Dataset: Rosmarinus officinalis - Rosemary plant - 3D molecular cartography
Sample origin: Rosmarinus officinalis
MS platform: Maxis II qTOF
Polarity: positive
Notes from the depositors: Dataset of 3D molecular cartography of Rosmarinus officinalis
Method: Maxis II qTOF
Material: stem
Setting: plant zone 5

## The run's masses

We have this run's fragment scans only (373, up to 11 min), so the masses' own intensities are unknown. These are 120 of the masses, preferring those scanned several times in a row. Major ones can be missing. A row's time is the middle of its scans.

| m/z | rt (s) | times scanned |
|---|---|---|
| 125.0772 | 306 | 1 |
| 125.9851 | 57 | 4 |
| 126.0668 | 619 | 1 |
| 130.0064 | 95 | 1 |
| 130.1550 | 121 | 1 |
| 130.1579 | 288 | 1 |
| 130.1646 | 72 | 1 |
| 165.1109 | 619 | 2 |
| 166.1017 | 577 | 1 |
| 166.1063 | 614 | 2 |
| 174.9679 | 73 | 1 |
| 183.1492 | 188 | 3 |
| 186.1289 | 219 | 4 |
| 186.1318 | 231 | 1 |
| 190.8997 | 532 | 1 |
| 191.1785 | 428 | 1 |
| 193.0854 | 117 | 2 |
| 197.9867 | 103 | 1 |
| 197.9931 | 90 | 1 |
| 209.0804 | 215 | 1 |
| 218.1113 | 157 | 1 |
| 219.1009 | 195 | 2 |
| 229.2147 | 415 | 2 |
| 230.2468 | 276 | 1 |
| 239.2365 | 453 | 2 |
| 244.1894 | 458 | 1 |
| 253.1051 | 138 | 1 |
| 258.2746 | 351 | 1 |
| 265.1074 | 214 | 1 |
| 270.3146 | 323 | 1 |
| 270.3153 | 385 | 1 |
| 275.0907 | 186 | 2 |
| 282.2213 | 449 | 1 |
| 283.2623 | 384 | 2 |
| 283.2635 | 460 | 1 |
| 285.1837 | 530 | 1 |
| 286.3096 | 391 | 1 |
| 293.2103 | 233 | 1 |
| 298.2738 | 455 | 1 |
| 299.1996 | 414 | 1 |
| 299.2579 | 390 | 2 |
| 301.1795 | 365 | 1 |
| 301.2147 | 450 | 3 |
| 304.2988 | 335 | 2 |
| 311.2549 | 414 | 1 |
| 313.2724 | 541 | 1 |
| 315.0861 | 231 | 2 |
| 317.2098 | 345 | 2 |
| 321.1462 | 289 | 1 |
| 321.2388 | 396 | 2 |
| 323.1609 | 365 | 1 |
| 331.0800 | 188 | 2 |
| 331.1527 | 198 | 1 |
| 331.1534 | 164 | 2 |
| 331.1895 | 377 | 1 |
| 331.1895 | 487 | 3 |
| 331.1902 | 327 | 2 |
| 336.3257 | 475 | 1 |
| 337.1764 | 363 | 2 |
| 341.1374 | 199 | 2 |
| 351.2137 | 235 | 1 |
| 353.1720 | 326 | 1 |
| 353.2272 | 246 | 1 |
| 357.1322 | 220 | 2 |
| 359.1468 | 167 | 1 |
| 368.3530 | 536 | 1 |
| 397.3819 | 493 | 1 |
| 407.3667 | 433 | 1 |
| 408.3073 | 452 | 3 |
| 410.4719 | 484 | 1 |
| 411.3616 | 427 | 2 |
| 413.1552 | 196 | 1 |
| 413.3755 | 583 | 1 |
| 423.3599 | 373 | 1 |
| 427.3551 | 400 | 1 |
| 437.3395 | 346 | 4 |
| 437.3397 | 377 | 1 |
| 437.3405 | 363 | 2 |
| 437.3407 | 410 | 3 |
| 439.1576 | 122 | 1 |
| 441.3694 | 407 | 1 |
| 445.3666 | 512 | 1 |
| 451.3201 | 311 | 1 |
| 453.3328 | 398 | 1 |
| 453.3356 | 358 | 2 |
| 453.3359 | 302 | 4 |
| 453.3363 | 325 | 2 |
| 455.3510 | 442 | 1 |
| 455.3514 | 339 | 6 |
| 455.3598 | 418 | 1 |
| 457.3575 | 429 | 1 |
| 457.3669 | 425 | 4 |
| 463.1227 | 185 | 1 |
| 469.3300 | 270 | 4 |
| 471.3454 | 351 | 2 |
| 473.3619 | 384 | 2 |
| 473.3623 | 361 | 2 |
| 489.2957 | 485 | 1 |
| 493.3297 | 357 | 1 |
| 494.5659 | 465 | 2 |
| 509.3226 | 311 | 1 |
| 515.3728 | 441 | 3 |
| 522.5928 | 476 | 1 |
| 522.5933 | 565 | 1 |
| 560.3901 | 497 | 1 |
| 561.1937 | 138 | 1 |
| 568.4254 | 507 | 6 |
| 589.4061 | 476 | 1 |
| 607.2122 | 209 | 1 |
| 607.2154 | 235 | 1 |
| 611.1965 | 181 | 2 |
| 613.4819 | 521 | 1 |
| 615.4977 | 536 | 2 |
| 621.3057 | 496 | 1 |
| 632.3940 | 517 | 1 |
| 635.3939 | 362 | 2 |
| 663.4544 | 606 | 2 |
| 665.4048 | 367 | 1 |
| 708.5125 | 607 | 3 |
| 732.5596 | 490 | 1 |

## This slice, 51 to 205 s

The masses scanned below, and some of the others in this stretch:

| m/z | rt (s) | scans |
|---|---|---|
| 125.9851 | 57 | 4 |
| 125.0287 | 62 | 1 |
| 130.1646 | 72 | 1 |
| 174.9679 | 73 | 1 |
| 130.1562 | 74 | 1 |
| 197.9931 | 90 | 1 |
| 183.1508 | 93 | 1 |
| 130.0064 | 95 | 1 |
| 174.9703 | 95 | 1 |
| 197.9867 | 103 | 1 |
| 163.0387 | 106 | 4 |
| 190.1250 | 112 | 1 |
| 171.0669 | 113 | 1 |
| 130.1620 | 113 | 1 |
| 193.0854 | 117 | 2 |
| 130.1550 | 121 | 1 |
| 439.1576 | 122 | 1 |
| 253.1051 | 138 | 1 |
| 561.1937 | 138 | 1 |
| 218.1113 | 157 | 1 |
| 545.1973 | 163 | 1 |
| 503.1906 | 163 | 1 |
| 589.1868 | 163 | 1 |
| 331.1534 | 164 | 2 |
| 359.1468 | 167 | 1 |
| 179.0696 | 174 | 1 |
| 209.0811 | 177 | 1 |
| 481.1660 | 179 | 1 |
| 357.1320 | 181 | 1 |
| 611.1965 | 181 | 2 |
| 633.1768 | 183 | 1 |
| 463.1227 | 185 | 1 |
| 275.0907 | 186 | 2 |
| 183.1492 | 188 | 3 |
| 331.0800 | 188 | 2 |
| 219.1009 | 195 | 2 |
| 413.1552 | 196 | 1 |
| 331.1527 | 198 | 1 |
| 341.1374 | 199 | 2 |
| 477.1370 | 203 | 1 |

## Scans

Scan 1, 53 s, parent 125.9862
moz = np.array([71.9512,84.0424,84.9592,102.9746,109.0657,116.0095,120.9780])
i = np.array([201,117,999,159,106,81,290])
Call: Likely calcium adduct ion: CaC3H4NO2+. (p = 0.65)

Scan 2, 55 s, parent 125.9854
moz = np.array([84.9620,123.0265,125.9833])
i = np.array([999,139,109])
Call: Likely calcium adduct ion: CaC3H4NO2+. This scan alone may not settle the call. (p = 0.75)

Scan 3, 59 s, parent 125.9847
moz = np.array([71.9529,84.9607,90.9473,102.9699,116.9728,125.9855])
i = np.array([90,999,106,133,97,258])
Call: Likely inorganic or metal-containing ion. (p = 0.80)

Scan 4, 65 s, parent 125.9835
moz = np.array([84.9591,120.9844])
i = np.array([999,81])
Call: Likely calcium adduct ion: CaC3H4NO2+. (p = 0.89)

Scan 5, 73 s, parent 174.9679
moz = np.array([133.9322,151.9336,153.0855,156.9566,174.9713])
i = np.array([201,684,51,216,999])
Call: Likely inorganic or metal-containing ion. (p = 0.80)

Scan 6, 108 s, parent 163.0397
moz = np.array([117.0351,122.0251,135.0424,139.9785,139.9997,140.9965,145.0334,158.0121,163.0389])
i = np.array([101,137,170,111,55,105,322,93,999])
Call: Ion formula C9H7O3+; adduct and structure open.

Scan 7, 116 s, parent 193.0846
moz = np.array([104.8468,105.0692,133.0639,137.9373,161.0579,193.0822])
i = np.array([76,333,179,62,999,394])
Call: Ion formula C11H13O3+; adduct and structure open. This scan alone may not settle the call. Some main peaks are unassigned, so the spectrum may be mixed.

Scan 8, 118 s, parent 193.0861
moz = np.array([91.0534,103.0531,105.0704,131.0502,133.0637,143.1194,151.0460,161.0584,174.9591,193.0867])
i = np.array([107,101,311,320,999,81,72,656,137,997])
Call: Ion formula C11H13O3+; adduct and structure open. (p = 1.00).
Peak formulas, by exact mass:
  m/z 91.0534 C7H7+
  m/z 103.0531 C8H7+ (C3H6O3 lost)
  m/z 105.0704 C8H9+ (C3H4O3 lost)
  m/z 133.0637 C9H9O+ (C2H4O2 lost)
  m/z 161.0584 C10H9O2+ (CH4O lost)
  m/z 193.0867 precursor

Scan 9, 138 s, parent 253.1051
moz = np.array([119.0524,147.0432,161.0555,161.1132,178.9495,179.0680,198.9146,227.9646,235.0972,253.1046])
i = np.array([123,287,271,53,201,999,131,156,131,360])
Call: Best ion formula, uncertain: C13H17O5+. This scan alone may not settle the call. Some main peaks are unassigned, so the spectrum may be mixed.

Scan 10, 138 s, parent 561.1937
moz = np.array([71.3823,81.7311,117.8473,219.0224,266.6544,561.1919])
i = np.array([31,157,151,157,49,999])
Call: Best ion formula, uncertain: C26H34NaO12+. This scan alone may not settle the call.

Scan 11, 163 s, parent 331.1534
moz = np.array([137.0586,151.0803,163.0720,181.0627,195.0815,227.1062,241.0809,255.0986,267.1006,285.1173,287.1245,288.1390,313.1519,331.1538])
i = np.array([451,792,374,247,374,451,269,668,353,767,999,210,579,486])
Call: Ion formula C19H23O5+; adduct and structure open. Some main peaks are unassigned, so the spectrum may be mixed.

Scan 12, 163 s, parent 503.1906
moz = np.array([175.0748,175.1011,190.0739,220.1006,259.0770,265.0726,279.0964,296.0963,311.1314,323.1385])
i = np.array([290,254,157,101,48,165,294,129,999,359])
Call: Ion formula C26H31O10+; adduct and structure open. This scan alone may not settle the call.

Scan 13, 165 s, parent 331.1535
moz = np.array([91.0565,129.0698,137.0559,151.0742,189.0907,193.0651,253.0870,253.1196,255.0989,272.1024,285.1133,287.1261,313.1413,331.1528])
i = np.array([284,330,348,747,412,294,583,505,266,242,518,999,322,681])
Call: Ion formula C19H23O5+; adduct and structure open. This scan alone may not settle the call.

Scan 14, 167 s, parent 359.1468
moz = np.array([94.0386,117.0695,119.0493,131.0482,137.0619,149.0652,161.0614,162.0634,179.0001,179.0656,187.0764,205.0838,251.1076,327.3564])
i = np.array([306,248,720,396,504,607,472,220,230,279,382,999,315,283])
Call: Ion formula C20H23O6+; adduct and structure open. This scan alone may not settle the call. Some main peaks are unassigned, so the spectrum may be mixed.

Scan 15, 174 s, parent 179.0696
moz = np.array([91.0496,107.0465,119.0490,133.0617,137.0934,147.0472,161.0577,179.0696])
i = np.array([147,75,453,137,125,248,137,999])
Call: Ion formula C10H11O3+; adduct and structure open. This scan alone may not settle the call.

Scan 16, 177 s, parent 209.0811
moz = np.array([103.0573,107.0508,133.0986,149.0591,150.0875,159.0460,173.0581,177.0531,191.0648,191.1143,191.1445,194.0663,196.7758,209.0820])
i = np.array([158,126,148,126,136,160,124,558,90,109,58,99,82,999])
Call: Ion C11H13O4+, likely [M+H]+ of C11H12O4; structure open.

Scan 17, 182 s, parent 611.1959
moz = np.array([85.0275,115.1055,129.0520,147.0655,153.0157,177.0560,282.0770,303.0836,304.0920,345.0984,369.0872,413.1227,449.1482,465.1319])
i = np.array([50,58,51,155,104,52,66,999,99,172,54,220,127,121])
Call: [M+H]+ of C28H34O15; probably Hesperidin, COc1ccc(C2CC(=O)c3c(O)cc(OC4OC(COC5OC(C)C(O)C(O)C5O)C(O)C(O)C4O)cc3O2)cc1O or a near isomer. (p = 0.89).
Candidates for C28H34O15 [M+H]+, with the chance of each:
  Hesperidin, COc1ccc(C2CC(=O)c3c(O)cc(OC4OC(COC5OC(C)C(O)C(O)C5O)C(O)C(O)C4O)cc3O2)cc1O, p=27%
  Neohesperidin, COc1ccc(C2CC(=O)c3c(O)cc(OC4OC(CO)C(O)C(O)C4OC4OC(C)C(O)C(O)C4O)cc3O2)cc1O, p=5%
  Clematin, COc1cc(C2CC(=O)c3c(O)cc(OC4OC(COC5OC(C)C(O)C(O)C5O)C(O)C(O)C4O)cc3O2)ccc1O, p=5%
  not listed, p=63%
Peak formulas, by exact mass:
  m/z 85.0275 C4H5O2+
  m/z 147.0655 C6H11O4+
  m/z 303.0836 C16H15O6+
  m/z 345.0984 C18H17O7+
  m/z 369.0872 C9H21O15+
  m/z 413.1227 C22H21O8+

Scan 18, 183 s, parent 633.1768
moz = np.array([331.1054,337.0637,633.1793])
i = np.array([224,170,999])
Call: Comes out with scan 17, and the two masses fit one molecule, C28H34O15, as [M+H]+ there and [M+Na]+ here. That would make the ion C28H34NaO15+.

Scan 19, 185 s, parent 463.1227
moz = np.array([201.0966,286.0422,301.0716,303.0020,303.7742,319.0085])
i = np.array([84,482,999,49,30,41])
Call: Ion formula C22H23O11+; adduct and structure open. May be an in-source fragment. (p = 0.91).
Peak formulas, by exact mass:
  m/z 301.0716 C16H13O6+

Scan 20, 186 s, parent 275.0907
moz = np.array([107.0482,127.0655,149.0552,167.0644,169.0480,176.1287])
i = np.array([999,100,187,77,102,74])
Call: phloretin, O=C(CCc1ccc(O)cc1)c1c(O)cc(O)cc1O; C15H14O5, [M+H]+. No standard was run. (p = 0.92).
Candidates for C15H14O5 [M+H]+, with the chance of each:
  phloretin, O=C(CCc1ccc(O)cc1)c1c(O)cc(O)cc1O, p=92%
  not listed, p=8%
Peak formulas, by exact mass:
  m/z 107.0482 C7H7O+ hydroxybenzyl
  m/z 169.0480 C8H9O4+ (*CC(=O)c1c(O)cc(O)cc1O)

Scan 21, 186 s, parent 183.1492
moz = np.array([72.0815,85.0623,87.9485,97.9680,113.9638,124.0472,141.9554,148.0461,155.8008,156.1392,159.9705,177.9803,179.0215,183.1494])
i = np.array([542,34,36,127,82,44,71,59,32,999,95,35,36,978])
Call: Ion C10H19N2O+, likely [M+H]+ of C10H18N2O; structure open. This scan alone may not settle the call. (p = 0.92).
Candidates, with the chance of each:
  N-(1-cyano-2-methylpropyl)-3-methylbutanamide, CC(C)CC(=O)NC(C#N)C(C)C as [M+H]+, p=7%
  Valrocemide, CCCC(CCC)C(=O)NCC(N)=O as [M+H-H2O]+, p=4%
  N-(1-cyano-2-methylpropyl)-2,2-dimethylpropanamide, CC(C)C(C#N)NC(=O)C(C)(C)C as [M+H]+, p=3%
  not listed, p=86%
Peak formulas, by exact mass:
  m/z 72.0815 C4H10N+
  m/z 156.1392 C9H18NO+ (HCN lost)
  m/z 183.1494 precursor

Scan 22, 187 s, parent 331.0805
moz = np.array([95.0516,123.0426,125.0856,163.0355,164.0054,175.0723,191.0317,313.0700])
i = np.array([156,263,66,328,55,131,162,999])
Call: Ion formula C17H15O7+; adduct and structure open. This scan alone may not settle the call. (p = 0.96).
Peak formulas, by exact mass:
  m/z 123.0426 C7H7O2+
  m/z 313.0700 C17H13O6+ (H2O lost)

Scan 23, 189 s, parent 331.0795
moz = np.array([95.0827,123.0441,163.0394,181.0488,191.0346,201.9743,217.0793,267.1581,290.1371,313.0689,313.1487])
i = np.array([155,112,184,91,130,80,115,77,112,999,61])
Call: Ion formula C17H15O7+; adduct and structure open. (p = 0.95).
Peak formulas, by exact mass:
  m/z 123.0441 C7H7O2+
  m/z 163.0394 C9H7O3+
  m/z 181.0488 C9H9O4+
  m/z 191.0346 C10H7O4+
  m/z 313.0689 C17H13O6+ (H2O lost)

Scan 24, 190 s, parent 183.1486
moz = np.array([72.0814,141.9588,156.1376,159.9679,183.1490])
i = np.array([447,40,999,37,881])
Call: Ion C10H19N2O+, likely [M+H]+ of C10H18N2O; structure open. (p = 0.98).
Peak formulas, by exact mass:
  m/z 72.0814 C4H10N+
  m/z 156.1376 C9H18NO+ (HCN lost)
  m/z 183.1490 precursor

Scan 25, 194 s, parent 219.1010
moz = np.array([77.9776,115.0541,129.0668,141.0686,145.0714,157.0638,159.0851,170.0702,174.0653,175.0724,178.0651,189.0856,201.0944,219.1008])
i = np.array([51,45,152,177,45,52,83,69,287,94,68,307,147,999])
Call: Ion formula C13H15O3+; adduct and structure open. This scan alone may not settle the call.

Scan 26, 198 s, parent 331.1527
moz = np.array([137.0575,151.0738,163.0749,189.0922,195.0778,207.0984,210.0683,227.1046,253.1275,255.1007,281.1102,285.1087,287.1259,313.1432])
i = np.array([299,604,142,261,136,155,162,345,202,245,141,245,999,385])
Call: Ion formula C19H23O5+; adduct and structure open. (p = 1.00).
Candidates for C19H22O5 [M+H]+, with the chance of each:
  Tetrahydrosappanone A Trimethyl Ether, COc1ccc2c(c1)OCC(Cc1ccc(OC)c(OC)c1)C2O, p=8%
  COc1cc(C2Cc3cc(CCCO)cc(OC)c3O2)ccc1O (in silico), p=7%
  Fragransol B, COc1cc(C2Oc3c(OC)cc(CCO)cc3C2C)ccc1O, p=4%
  not listed, p=81%
Peak formulas, by exact mass:
  m/z 151.0738 C9H11O2+
  m/z 163.0749 C10H11O2+
  m/z 210.0683 C14H10O2+•
  m/z 227.1046 C15H15O2+
  m/z 255.1007 C16H15O3+ (C3H8O2 lost)
  m/z 287.1259 C17H19O4+ (C2H4O lost)
  m/z 313.1432 C19H21O4+ (H2O lost)

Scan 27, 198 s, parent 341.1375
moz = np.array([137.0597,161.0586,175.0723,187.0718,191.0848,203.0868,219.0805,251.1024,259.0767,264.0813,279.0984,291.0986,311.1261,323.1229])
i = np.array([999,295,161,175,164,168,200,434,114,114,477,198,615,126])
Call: Ion formula C20H21O5+; adduct and structure open. This scan alone may not settle the call. (p = 0.97).
Peak formulas, by exact mass:
  m/z 137.0597 C8H9O2+
  m/z 161.0586 C10H9O2+
  m/z 191.0848 C15H11+
  m/z 219.0805 C16H11O+
  m/z 259.0767 C18H11O2+
  m/z 311.1261 C19H19O4+ (CH2O lost)

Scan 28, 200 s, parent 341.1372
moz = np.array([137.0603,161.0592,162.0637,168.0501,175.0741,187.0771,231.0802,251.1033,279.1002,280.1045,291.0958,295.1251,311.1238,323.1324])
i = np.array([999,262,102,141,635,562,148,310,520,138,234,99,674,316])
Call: Ion formula C20H21O5+; adduct and structure open. This scan alone may not settle the call. (p = 0.97).
Peak formulas, by exact mass:
  m/z 137.0603 C8H9O2+
  m/z 161.0592 C10H9O2+
  m/z 175.0741 C11H11O2+
  m/z 231.0802 C17H11O+
  m/z 279.1002 C18H15O3+ (C2H6O2 lost)

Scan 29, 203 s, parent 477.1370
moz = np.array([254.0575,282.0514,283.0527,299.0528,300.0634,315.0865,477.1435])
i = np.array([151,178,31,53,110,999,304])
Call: linaroside, COc1ccc(-c2cc(=O)c3c(O)c(OC)c(OC4OC(CO)C(O)C(O)C4O)cc3o2)cc1 or a close isomer (C23H24O11, [M+H]+). (p = 0.98). Class: Flavonoids.
Peak formulas, by exact mass:
  m/z 254.0575 C15H10O4+•
  m/z 282.0514 C16H10O5+•
  m/z 299.0528 C16H11O6+
  m/z 300.0634 C16H12O6+•
  m/z 315.0865 C17H15O6+
  m/z 477.1435 precursor

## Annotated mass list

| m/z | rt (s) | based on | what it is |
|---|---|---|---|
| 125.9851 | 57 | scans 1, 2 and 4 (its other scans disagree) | probably a calcium adduct ion |
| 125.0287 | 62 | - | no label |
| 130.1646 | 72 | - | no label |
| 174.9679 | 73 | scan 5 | probably an inorganic or metal-containing ion |
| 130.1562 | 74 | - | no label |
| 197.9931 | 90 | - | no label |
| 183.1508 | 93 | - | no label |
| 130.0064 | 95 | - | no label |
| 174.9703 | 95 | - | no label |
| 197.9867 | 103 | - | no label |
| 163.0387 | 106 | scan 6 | probably C9H7O3+ |
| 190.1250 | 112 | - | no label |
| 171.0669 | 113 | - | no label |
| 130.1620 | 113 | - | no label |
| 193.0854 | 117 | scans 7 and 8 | probably C11H13O3+ (the spectrum may be mixed) |
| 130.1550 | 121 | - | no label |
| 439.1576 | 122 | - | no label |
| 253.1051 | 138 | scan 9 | tentatively C13H17O5+ (the spectrum may be mixed) |
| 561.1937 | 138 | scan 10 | tentatively C26H34NaO12+ |
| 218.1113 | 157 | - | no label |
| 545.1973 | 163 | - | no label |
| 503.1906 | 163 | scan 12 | probably C26H31O10+ |
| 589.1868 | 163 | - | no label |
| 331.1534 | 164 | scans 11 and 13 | probably C19H23O5+ (the spectrum may be mixed) |
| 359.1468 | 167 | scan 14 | probably C20H23O6+ (the spectrum may be mixed) |
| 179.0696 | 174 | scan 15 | probably C10H11O3+ |
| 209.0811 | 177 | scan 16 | probably C11H12O4 [M+H]+ |
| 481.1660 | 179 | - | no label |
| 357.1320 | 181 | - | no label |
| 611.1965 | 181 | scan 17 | likely Hesperidin or an isomer, C28H34O15 [M+H]+ |
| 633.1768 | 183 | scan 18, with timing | probably [M+Na]+ of the molecule that gives 611.1965 (likely Hesperidin or an isomer) |
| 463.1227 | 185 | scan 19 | C22H23O11+ |
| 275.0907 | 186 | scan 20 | phloretin, C15H14O5 [M+H]+ |
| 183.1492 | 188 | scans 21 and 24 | probably C10H18N2O [M+H]+ |
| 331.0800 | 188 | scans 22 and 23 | probably C17H15O7+ |
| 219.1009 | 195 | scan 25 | probably C13H15O3+ |
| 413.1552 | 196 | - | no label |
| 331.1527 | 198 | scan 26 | C19H23O5+ |
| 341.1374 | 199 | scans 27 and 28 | probably C20H21O5+ |
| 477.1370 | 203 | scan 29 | linaroside or an isomer, C23H24O11 [M+H]+ |

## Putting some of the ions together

- At 181 s, 2 masses probably come from one molecule, likely Hesperidin or an isomer (C28H34O15): 611.1965 [M+H]+ and 633.1768 [M+Na]+.